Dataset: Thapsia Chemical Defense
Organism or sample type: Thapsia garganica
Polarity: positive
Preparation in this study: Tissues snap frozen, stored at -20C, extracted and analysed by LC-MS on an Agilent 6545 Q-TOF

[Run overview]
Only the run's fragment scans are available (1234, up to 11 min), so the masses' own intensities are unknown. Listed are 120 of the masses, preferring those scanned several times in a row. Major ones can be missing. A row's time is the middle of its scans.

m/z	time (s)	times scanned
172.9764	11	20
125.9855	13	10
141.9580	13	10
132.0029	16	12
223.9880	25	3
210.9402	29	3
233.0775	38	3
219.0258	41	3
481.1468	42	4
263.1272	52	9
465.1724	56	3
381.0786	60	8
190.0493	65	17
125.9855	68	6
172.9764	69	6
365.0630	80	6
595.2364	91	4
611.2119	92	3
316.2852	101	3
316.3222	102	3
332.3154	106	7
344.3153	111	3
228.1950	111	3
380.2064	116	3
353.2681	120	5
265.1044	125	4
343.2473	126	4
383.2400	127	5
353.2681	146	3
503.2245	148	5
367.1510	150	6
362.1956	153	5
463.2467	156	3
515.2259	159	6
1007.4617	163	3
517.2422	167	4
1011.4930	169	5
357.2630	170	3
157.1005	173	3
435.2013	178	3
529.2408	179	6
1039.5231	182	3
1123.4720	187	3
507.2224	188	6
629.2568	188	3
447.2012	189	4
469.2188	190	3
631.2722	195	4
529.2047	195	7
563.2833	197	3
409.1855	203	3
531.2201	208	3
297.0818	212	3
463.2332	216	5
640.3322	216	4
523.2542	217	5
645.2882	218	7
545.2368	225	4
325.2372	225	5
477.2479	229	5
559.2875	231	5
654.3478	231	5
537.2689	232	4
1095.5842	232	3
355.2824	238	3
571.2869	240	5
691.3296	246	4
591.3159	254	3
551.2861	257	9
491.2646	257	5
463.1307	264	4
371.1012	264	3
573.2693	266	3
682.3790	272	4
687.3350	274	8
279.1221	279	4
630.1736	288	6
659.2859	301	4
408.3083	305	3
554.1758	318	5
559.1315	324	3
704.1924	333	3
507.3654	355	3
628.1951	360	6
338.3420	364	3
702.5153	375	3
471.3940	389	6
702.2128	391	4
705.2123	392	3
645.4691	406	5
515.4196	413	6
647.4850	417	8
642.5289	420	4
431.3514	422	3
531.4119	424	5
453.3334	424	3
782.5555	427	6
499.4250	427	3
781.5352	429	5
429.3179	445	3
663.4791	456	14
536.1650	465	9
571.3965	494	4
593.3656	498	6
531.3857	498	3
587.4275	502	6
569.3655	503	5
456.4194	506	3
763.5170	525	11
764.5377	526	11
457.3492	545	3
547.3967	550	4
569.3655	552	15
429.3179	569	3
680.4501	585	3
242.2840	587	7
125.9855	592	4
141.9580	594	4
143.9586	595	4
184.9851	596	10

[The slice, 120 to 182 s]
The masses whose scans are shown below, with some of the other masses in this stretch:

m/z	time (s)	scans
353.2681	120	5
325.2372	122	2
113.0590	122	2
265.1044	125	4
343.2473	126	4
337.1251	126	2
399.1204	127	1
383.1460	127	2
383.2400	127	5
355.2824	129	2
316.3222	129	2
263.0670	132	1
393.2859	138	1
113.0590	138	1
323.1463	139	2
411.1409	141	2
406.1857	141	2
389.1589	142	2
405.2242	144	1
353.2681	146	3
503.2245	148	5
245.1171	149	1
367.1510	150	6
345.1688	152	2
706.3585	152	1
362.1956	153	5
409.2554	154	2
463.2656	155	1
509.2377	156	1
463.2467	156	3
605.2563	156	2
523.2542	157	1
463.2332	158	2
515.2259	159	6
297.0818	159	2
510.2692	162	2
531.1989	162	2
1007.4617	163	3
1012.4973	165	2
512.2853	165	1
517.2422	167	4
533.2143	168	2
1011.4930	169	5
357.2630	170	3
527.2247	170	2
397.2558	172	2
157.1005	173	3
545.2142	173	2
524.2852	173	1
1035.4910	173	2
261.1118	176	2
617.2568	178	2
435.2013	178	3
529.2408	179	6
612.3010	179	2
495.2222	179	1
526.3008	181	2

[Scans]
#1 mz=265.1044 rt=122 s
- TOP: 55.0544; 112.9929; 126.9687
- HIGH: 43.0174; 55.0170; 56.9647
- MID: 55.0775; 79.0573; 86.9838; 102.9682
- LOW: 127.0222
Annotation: Tentative composition C12H18NaO5+. This scan alone may not settle the call. Much of the strong signal is not assigned to this ion.

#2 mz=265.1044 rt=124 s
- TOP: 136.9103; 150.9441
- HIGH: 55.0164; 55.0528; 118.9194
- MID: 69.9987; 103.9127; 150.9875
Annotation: Tentative composition C12H18NaO5+. This scan alone may not settle the call. Much of the strong signal is not assigned to this ion.

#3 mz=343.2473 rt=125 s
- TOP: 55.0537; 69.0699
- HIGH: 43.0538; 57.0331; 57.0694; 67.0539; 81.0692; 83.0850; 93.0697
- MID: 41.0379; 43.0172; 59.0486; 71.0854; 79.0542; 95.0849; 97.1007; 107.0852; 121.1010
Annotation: C19H35O5+; most likely C19H34O5 as [M+H]+. No structure assigned. This scan alone may not settle the call. (p = 0.83).
Peaks:
- 41.0379 C3H5+
- 43.0172 C2H3O+
- 43.0538 C3H7+
- 55.0537 C4H7+
- 57.0331 C3H5O+
- 57.0694 C4H9+
- 59.0486 C3H7O+
- 67.0539 C5H7+
- 69.0699 C5H9+
- 71.0854 C5H11+
- 79.0542 C6H7+
- 81.0692 C6H9+
- 83.0850 C6H11+
- 93.0697 C7H9+
- 95.0849 C7H11+
- 97.1007 C7H13+
- 107.0852 C8H11+
- 121.1010 C9H13+

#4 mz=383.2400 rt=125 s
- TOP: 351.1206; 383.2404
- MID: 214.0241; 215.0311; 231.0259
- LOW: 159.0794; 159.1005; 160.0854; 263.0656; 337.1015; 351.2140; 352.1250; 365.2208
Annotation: Tentative composition C19H36NaO6+. This ion alone may not settle the call. Much of the strong signal is not assigned to this ion.

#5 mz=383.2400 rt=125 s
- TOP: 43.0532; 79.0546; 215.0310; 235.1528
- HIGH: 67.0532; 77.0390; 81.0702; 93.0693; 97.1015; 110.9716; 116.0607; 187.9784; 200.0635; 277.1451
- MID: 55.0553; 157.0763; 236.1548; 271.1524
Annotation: Tentative composition C19H36NaO6+. This ion alone may not settle the call. (p = 0.89).
Peaks:
- 43.0532 C3H7+
- 67.0532 C5H7+
- 77.0390 C6H5+
- 79.0546 C6H7+
- 81.0702 C6H9+
- 93.0693 C7H9+
- 97.1015 C7H13+
- 116.0607 C9H8+•
- 235.1528 C11H23O5+

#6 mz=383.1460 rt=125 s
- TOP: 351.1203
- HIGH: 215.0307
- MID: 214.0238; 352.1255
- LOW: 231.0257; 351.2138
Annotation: C20H24NaO6+; most likely C20H24O6 as [M+Na]+. No structure assigned. (p = 0.96).
Peaks:
- 215.0307 C10H8NaO4+
- 231.0257 C10H8NaO5+
- 351.1203 C19H20NaO5+ (CH4O lost)

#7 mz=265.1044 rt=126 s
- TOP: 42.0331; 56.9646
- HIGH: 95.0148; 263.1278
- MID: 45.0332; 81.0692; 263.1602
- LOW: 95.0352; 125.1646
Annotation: Tentative composition C12H18NaO5+. This scan alone may not settle the call. Much of the strong signal is not assigned to this ion.

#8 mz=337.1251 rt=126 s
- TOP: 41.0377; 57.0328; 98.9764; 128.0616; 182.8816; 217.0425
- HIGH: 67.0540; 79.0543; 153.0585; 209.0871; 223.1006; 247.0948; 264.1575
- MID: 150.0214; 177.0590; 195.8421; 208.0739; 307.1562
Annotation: The ion is C15H22NaO7+. This scan alone may not settle the call. Much of the strong signal is not assigned to this ion.

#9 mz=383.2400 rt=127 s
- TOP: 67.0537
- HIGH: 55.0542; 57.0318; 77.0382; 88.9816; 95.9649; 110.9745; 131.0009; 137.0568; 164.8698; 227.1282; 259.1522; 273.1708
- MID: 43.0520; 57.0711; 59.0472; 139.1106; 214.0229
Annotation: Tentatively the lipid MG 16:1;O2 (C19H36O6, [M+Na]+). This ion alone may not settle the call. (p = 0.56).
Peaks:
- 55.0542 C4H7+
- 67.0537 C5H7+
- 77.0382 C6H5+
- 137.0568 C6H10NaO2+
- 139.1106 C9H15O+
- 227.1282 C12H19O4+
- 273.1708 C14H25O5+

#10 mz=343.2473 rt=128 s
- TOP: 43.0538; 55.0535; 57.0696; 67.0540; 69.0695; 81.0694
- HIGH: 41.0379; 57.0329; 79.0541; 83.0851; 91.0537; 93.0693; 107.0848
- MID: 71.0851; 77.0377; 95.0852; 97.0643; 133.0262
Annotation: C19H35O5+; most likely C19H34O5 as [M+H]+. No structure assigned. This scan alone may not settle the call. (p = 0.83).
Peaks:
- 41.0379 C3H5+
- 43.0538 C3H7+
- 55.0535 C4H7+
- 57.0329 C3H5O+
- 57.0696 C4H9+
- 67.0540 C5H7+
- 69.0695 C5H9+
- 71.0851 C5H11+
- 77.0377 C6H5+
- 79.0541 C6H7+
- 81.0694 C6H9+
- 83.0851 C6H11+
- 91.0537 C7H7+
- 93.0693 C7H9+
- 95.0852 C7H11+
- 97.0643 C6H9O+
- 107.0848 C8H11+

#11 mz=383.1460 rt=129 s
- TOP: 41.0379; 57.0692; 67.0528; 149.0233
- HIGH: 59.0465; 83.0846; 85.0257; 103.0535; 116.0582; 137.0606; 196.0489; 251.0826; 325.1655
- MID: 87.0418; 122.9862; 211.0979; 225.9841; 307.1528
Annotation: Tentative composition C20H24NaO6+. (p = 0.74).
Peaks:
- 41.0379 C3H5+
- 57.0692 C4H9+
- 83.0846 C6H11+
- 85.0257 C2H6NaO2+
- 103.0535 C8H7+
- 149.0233 C8H5O3+
- 196.0489 C11H9NaO2+•

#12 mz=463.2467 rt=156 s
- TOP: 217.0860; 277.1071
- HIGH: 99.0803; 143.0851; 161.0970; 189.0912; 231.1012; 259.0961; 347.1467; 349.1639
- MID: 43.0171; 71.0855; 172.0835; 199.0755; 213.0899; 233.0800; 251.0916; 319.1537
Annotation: Small ions: 143.0851 C11H11+, 71.0855 C5H11+, 43.0171 C2H3O+. Formula: undetermined. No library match.

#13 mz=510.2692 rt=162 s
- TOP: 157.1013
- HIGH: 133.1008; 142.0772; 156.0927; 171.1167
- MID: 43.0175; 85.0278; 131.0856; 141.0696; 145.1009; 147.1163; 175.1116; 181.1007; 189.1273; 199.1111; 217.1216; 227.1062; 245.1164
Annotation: C26H40NO9+; most likely C26H36O9 as [M+NH4]+. No structure assigned. (p = 0.98).
Peaks:
- 43.0175 C2H3O+
- 85.0278 C4H5O2+
- 131.0856 C10H11+
- 133.1008 C10H13+
- 141.0696 C11H9+
- 142.0772 C11H10+•
- 145.1009 C11H13+
- 147.1163 C11H15+
- 156.0927 C12H12+•
- 157.1013 C12H13+
- 171.1167 C13H15+
- 175.1116 C12H15O+
- 181.1007 C14H13+
- 189.1273 C13H17O+
- 199.1111 C14H15O+
- 217.1216 C14H17O2+
- 227.1062 C15H15O2+
- 245.1164 C15H17O3+

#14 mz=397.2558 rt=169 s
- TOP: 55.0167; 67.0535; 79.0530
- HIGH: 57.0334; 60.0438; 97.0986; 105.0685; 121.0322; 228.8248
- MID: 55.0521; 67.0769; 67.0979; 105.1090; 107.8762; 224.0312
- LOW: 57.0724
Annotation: Tentative composition C22H37O6+. This scan alone may not settle the call. (p = 0.82).
Peaks:
- 55.0167 C3H3O+
- 57.0334 C3H5O+
- 67.0535 C5H7+
- 79.0530 C6H7+
- 105.0685 C8H9+

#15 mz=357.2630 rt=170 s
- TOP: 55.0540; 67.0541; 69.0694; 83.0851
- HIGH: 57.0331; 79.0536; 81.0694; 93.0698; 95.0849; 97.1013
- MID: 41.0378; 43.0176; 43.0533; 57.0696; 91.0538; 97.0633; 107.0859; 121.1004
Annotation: Tentative composition C20H37O5+. (p = 0.75).
Peaks:
- 41.0378 C3H5+
- 43.0176 C2H3O+
- 43.0533 C3H7+
- 55.0540 C4H7+
- 57.0331 C3H5O+
- 57.0696 C4H9+
- 67.0541 C5H7+
- 69.0694 C5H9+
- 79.0536 C6H7+
- 81.0694 C6H9+
- 83.0851 C6H11+
- 91.0538 C7H7+
- 93.0698 C7H9+
- 95.0849 C7H11+
- 97.0633 C6H9O+
- 97.1013 C7H13+
- 107.0859 C8H11+
- 121.1004 C9H13+

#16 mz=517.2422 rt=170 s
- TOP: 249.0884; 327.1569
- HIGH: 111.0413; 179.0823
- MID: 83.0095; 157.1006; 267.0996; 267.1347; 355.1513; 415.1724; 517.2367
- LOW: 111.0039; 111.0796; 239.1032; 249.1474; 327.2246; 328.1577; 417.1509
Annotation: Tentative composition C28H37O9+. This scan alone may not settle the call. (p = 0.69).
Peaks:
- 157.1006 C12H13+
- 249.0884 C17H13O2+
- 267.0996 C17H15O3+
- 327.1569 C20H23O4+
- 355.1513 C21H23O5+
- 415.1724 C23H27O7+
- 517.2367 C28H37O9+ precursor

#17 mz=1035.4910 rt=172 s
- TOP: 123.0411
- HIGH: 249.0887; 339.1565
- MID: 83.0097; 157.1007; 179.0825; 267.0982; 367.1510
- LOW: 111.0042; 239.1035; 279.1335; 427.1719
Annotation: Tentative composition C54H76NaO18+. (p = 0.80).
Peaks:
- 83.0097 C2H4NaO2+
- 123.0411 C5H8NaO2+
- 157.1007 C12H13+
- 267.0982 C15H16NaO3+

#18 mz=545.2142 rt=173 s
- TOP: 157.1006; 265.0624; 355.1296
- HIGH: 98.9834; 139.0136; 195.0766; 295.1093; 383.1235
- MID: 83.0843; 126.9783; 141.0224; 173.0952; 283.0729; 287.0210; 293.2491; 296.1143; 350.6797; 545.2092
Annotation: Small ions: 157.1006 C12H13+, 83.0843 C6H11+. Formula: undetermined. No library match.

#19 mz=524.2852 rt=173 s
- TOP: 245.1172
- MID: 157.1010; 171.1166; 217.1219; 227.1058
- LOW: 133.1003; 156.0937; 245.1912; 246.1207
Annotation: C27H42NO9+; most likely C27H38O9 as [M+NH4]+. No structure assigned. This ion alone may not settle the call. (p = 0.78).
Peaks:
- 157.1010 C12H13+
- 171.1166 C13H15+
- 217.1219 C14H17O2+
- 227.1058 C15H15O2+
- 245.1172 C15H17O3+

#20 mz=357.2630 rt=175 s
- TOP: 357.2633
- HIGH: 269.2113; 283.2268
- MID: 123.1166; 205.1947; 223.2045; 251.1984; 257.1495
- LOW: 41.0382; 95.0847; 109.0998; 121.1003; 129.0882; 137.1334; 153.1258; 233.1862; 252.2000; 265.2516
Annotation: C20H37O5+; most likely C20H36O5 as [M+H]+. No structure assigned. This scan alone may not settle the call. (p = 0.85).
Peaks:
- 41.0382 C3H5+
- 95.0847 C7H11+
- 109.0998 C8H13+
- 121.1003 C9H13+
- 123.1166 C9H15+
- 153.1258 C10H17O+
- 205.1947 C15H25+
- 223.2045 C15H27O+
- 251.1984 C16H27O2+
- 265.2516 C18H33O+ (C2H4O4 lost)
- 269.2113 C16H29O3+ (C4H8O2 lost)
- 283.2268 C17H31O3+ (C3H6O2 lost)
- 357.2633 C20H37O5+ precursor

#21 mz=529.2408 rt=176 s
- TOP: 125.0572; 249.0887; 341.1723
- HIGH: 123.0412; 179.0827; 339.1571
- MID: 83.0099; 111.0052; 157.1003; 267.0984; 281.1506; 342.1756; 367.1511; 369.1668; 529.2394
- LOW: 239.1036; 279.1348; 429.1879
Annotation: C27H38NaO9+; most likely C27H38O9 as [M+Na]+. No structure assigned. (p = 0.84).
Peaks:
- 83.0099 C2H4NaO2+
- 111.0052 C3H4NaO3+
- 123.0412 C5H8NaO2+
- 125.0572 C5H10NaO2+
- 157.1003 C12H13+
- 239.1036 C14H16NaO2+
- 267.0984 C15H16NaO3+
- 367.1511 C20H24NaO5+
- 529.2394 C27H38NaO9+ precursor
Chance of each structure for C27H38O9 [M+Na]+:
- CC=C(C)C(=O)OC1C=C(C)C2C3OC(=O)C(C)(O)C3C(OC(=O)C(C)CC)CC(C)(OC(C)=O)C12 (15%)
- CC=C(C)C(=O)OC1CC2C(=C1C)C1OC(=O)C(C)(O)C1C(OC(=O)C(C)CC)CC2(C)OC(C)=O (6%)
- something else (79%)

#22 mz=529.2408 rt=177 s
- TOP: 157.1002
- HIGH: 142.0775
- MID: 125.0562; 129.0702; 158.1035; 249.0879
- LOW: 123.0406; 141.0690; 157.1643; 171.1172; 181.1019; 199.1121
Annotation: C27H38NaO9+; most likely C27H38O9 as [M+Na]+. No structure assigned. This scan alone may not settle the call. (p = 0.79).
Peaks:
- 125.0562 C5H10NaO2+
- 129.0702 C10H9+
- 141.0690 C11H9+
- 142.0775 C11H10+•
- 157.1002 C12H13+
- 249.0879 C15H14NaO2+
Chance of each structure for C27H38O9 [M+Na]+:
- CC=C(C)C(=O)OC1C=C(C)C2C3OC(=O)C(C)(O)C3C(OC(=O)C(C)CC)CC(C)(OC(C)=O)C12 (10%)
- CC=C(C)C(=O)OC1CC2C(=C1C)C1OC(=O)C(C)(O)C1C(OC(=O)C(C)CC)CC2(C)OC(C)=O (4%)
- something else (86%)

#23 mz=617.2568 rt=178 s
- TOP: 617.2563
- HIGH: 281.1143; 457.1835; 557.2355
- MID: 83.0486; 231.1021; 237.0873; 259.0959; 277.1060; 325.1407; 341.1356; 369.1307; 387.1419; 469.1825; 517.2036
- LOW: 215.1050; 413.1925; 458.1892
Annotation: Likely CC=C(C)C(=O)OC1C(C)=C2C(C1OC(=O)CCC)C(C)(OC(C)=O)CC(OC(=O)CCC)C1(O)C2OC(=O)C1(C)O (C30H42O12, [M+Na]+). (p = 0.71).
Peaks:
- 83.0486 C5H7O+ (*C(=O)C(C)=CC)
- 231.1021 C14H15O3+
- 237.0873 C14H14NaO2+
- 259.0959 C15H15O4+
- 277.1060 C15H17O5+
- 469.1825 C24H30NaO8+
- 617.2563 C30H42NaO12+ precursor
Chance of each structure for C30H42O12 [M+Na]+:
- CC=C(C)C(=O)OC1C(C)=C2C(C1OC(=O)CCC)C(C)(OC(C)=O)CC(OC(=O)CCC)C1(O)C2OC(=O)C1(C)O (71%)
- something else (29%)

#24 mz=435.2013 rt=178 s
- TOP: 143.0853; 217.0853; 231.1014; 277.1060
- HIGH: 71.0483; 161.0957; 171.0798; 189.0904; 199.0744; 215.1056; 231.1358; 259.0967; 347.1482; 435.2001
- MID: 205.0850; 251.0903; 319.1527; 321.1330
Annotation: Probably not a sample metabolite as such: calcium adduct ion, CaC17H35N2O8+. (p = 0.58)

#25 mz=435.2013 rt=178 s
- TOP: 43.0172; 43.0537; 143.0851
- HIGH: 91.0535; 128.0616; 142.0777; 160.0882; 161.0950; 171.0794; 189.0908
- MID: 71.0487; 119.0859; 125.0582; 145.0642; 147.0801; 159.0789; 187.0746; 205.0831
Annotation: Tentative composition C23H31O8+. (p = 0.56).
Peaks:
- 43.0172 C2H3O+
- 43.0537 C3H7+
- 71.0487 C4H7O+
- 91.0535 C7H7+
- 119.0859 C9H11+
- 125.0582 C7H9O2+
- 128.0616 C10H8+•
- 142.0777 C11H10+•
- 143.0851 C11H11+
- 145.0642 C10H9O+
- 147.0801 C10H11O+
- 159.0789 C11H11O+
- 160.0882 C11H12O+•
- 161.0950 C11H13O+
- 171.0794 C12H11O+
- 187.0746 C12H11O2+
- 189.0908 C12H13O2+

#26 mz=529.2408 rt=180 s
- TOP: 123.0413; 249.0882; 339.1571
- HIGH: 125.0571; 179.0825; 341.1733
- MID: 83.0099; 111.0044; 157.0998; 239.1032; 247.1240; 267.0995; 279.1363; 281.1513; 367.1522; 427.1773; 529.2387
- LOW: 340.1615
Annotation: Tentative composition C27H38NaO9+. (p = 0.57).
Peaks:
- 83.0099 C2H4NaO2+
- 111.0044 C3H4NaO3+
- 123.0413 C5H8NaO2+
- 125.0571 C5H10NaO2+
- 157.0998 C12H13+
- 239.1032 C14H16NaO2+
- 249.0882 C15H14NaO2+
- 367.1522 C20H24NaO5+
- 529.2387 C27H38NaO9+ precursor
Chance of each structure for C27H38O9 [M+Na]+:
- CC=C(C)C(=O)OC1C=C(C)C2C3OC(=O)C(C)(O)C3C(OC(=O)C(C)CC)CC(C)(OC(C)=O)C12 (21%)
- something else (79%)

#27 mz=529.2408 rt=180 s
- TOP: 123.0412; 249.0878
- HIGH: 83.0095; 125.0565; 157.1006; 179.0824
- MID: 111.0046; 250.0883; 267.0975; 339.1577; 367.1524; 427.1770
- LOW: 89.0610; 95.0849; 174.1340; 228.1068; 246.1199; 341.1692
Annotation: Tentative composition C27H38NaO9+. (p = 0.57).
Peaks:
- 83.0095 C2H4NaO2+
- 111.0046 C3H4NaO3+
- 123.0412 C5H8NaO2+
- 125.0565 C5H10NaO2+
- 157.1006 C12H13+
- 249.0878 C15H14NaO2+
- 267.0975 C15H16NaO3+
- 341.1692 C19H26NaO4+
- 367.1524 C20H24NaO5+
Chance of each structure for C27H38O9 [M+Na]+:
- CC=C(C)C(=O)OC1C=C(C)C2C3OC(=O)C(C)(O)C3C(OC(=O)C(C)CC)CC(C)(OC(C)=O)C12 (21%)
- something else (79%)

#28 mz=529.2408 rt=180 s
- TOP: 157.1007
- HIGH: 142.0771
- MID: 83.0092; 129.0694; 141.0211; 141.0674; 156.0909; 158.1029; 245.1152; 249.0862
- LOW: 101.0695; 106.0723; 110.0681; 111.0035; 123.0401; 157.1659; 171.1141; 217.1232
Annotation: C27H38NaO9+; most likely C27H38O9 as [M+Na]+. No structure assigned. This scan alone may not settle the call. (p = 0.78).
Peaks:
- 83.0092 C2H4NaO2+
- 123.0401 C5H8NaO2+
- 129.0694 C10H9+
- 142.0771 C11H10+•
- 157.1007 C12H13+
- 249.0862 C15H14NaO2+
Chance of each structure for C27H38O9 [M+Na]+:
- CC=C(C)C(=O)OC1C=C(C)C2C3OC(=O)C(C)(O)C3C(OC(=O)C(C)CC)CC(C)(OC(C)=O)C12 (10%)
- CC=C(C)C(=O)OC1CC2C(=C1C)C1OC(=O)C(C)(O)C1C(OC(=O)C(C)CC)CC2(C)OC(C)=O (4%)
- something else (86%)

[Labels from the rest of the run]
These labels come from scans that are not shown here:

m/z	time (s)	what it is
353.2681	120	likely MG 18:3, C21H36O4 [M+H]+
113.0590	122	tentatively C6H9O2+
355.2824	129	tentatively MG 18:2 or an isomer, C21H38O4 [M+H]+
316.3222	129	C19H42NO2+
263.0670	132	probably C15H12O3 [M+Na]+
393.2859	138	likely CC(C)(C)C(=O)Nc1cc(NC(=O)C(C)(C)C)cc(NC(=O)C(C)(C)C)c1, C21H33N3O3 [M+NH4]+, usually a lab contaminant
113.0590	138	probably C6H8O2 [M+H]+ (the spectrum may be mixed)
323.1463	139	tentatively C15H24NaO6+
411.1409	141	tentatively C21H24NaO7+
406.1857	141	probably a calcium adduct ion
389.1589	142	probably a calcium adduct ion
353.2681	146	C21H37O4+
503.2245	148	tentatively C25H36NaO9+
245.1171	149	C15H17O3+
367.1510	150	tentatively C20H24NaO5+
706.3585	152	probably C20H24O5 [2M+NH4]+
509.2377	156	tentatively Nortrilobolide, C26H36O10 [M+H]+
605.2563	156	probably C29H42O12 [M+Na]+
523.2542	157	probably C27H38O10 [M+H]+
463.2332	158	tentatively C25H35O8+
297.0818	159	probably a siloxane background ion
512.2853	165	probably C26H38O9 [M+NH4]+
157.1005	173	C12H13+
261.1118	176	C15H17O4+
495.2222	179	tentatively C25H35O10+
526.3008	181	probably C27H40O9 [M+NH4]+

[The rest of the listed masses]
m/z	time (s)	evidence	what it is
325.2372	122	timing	probably [M+H-H2O]+ of the molecule that gives 343.2473 (C19H34O5)
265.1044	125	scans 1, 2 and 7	tentatively C12H18NaO5+ (the spectrum may be mixed)
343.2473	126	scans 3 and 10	probably C19H34O5 [M+H]+
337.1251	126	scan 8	probably C15H22NaO7+ (the spectrum may be mixed)
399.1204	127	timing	probably [M+K]+ of the molecule that gives 383.1460 (C20H24O6)
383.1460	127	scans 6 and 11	probably C20H24O6 [M+Na]+
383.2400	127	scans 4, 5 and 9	tentatively MG 16:1;O2, C19H36O6 [M+Na]+
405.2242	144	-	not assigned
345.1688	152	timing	probably [M+H]+ of the molecule that gives 706.3585 (C20H24O5)
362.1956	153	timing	probably [M+NH4]+ of the molecule that gives 706.3585 (C20H24O5)
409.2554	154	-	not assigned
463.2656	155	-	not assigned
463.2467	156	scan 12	not assigned
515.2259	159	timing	probably [M+Na]+ of the molecule that gives 510.2692 (C26H36O9)
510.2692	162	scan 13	probably C26H36O9 [M+NH4]+
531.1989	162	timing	probably [M+K]+ of the molecule that gives 510.2692 (C26H36O9)
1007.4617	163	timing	probably [2M+Na]+ of the molecule that gives 510.2692 (C26H36O9)
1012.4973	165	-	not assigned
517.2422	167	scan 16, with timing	tentatively C28H37O9+, though it may just be [M+Na]+ of the molecule that gives 512.2853 (C26H38O9)
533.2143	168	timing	probably [M+K]+ of the molecule that gives 512.2853 (C26H38O9)
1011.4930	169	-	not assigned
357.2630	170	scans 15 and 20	probably C20H36O5 [M+H]+
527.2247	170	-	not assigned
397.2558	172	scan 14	tentatively C22H37O6+
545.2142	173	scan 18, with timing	probably [M+K]+ of the molecule that gives 524.2852 (C27H38O9)
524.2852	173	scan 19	probably C27H38O9 [M+NH4]+
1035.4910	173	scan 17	tentatively C54H76NaO18+
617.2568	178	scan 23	likely CC=C(C)C(=O)OC1C(C)=C2C(C1OC(=O)CCC)C(C)(OC(C)=O)CC(OC(=O)CCC)C1(O)C2OC(=O)C1(C)O, C30H42O12 [M+Na]+
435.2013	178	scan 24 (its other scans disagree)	probably a calcium adduct ion
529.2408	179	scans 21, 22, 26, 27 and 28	probably C27H38O9 [M+Na]+
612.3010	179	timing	probably [M+NH4]+ of the molecule that gives 617.2568 (C30H42O12)

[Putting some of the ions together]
- At 126 s, 2 masses probably come from one molecule, C19H34O5: 343.2473 [M+H]+ and 325.2372 [M+H-H2O]+.
- At 127 s, 2 masses probably come from one molecule, C20H24O6: 383.1460 [M+Na]+ and 399.1204 [M+K]+.
- At 152 s, 3 masses probably come from one molecule, C20H24O5: 706.3585 [2M+NH4]+, 345.1688 [M+H]+ and 362.1956 [M+NH4]+.
- At 162 s, 4 masses probably come from one molecule, C26H36O9: 510.2692 [M+NH4]+, 515.2259 [M+Na]+, 531.1989 [M+K]+ and 1007.4617 [2M+Na]+.
- At 165 s, 2 masses probably come from one molecule, C26H38O9: 512.2853 [M+NH4]+ and 533.2143 [M+K]+.
- At 173 s, 2 masses probably come from one molecule, C27H38O9: 524.2852 [M+NH4]+ and 545.2142 [M+K]+.
- At 178 s, 2 masses probably come from one molecule, likely CC=C(C)C(=O)OC1C(C)=C2C(C1OC(=O)CCC)C(C)(OC(C)=O)CC(OC(=O)CCC)C1(O)C2OC(=O)C1(C)O (C30H42O12): 617.2568 [M+Na]+ and 612.3010 [M+NH4]+.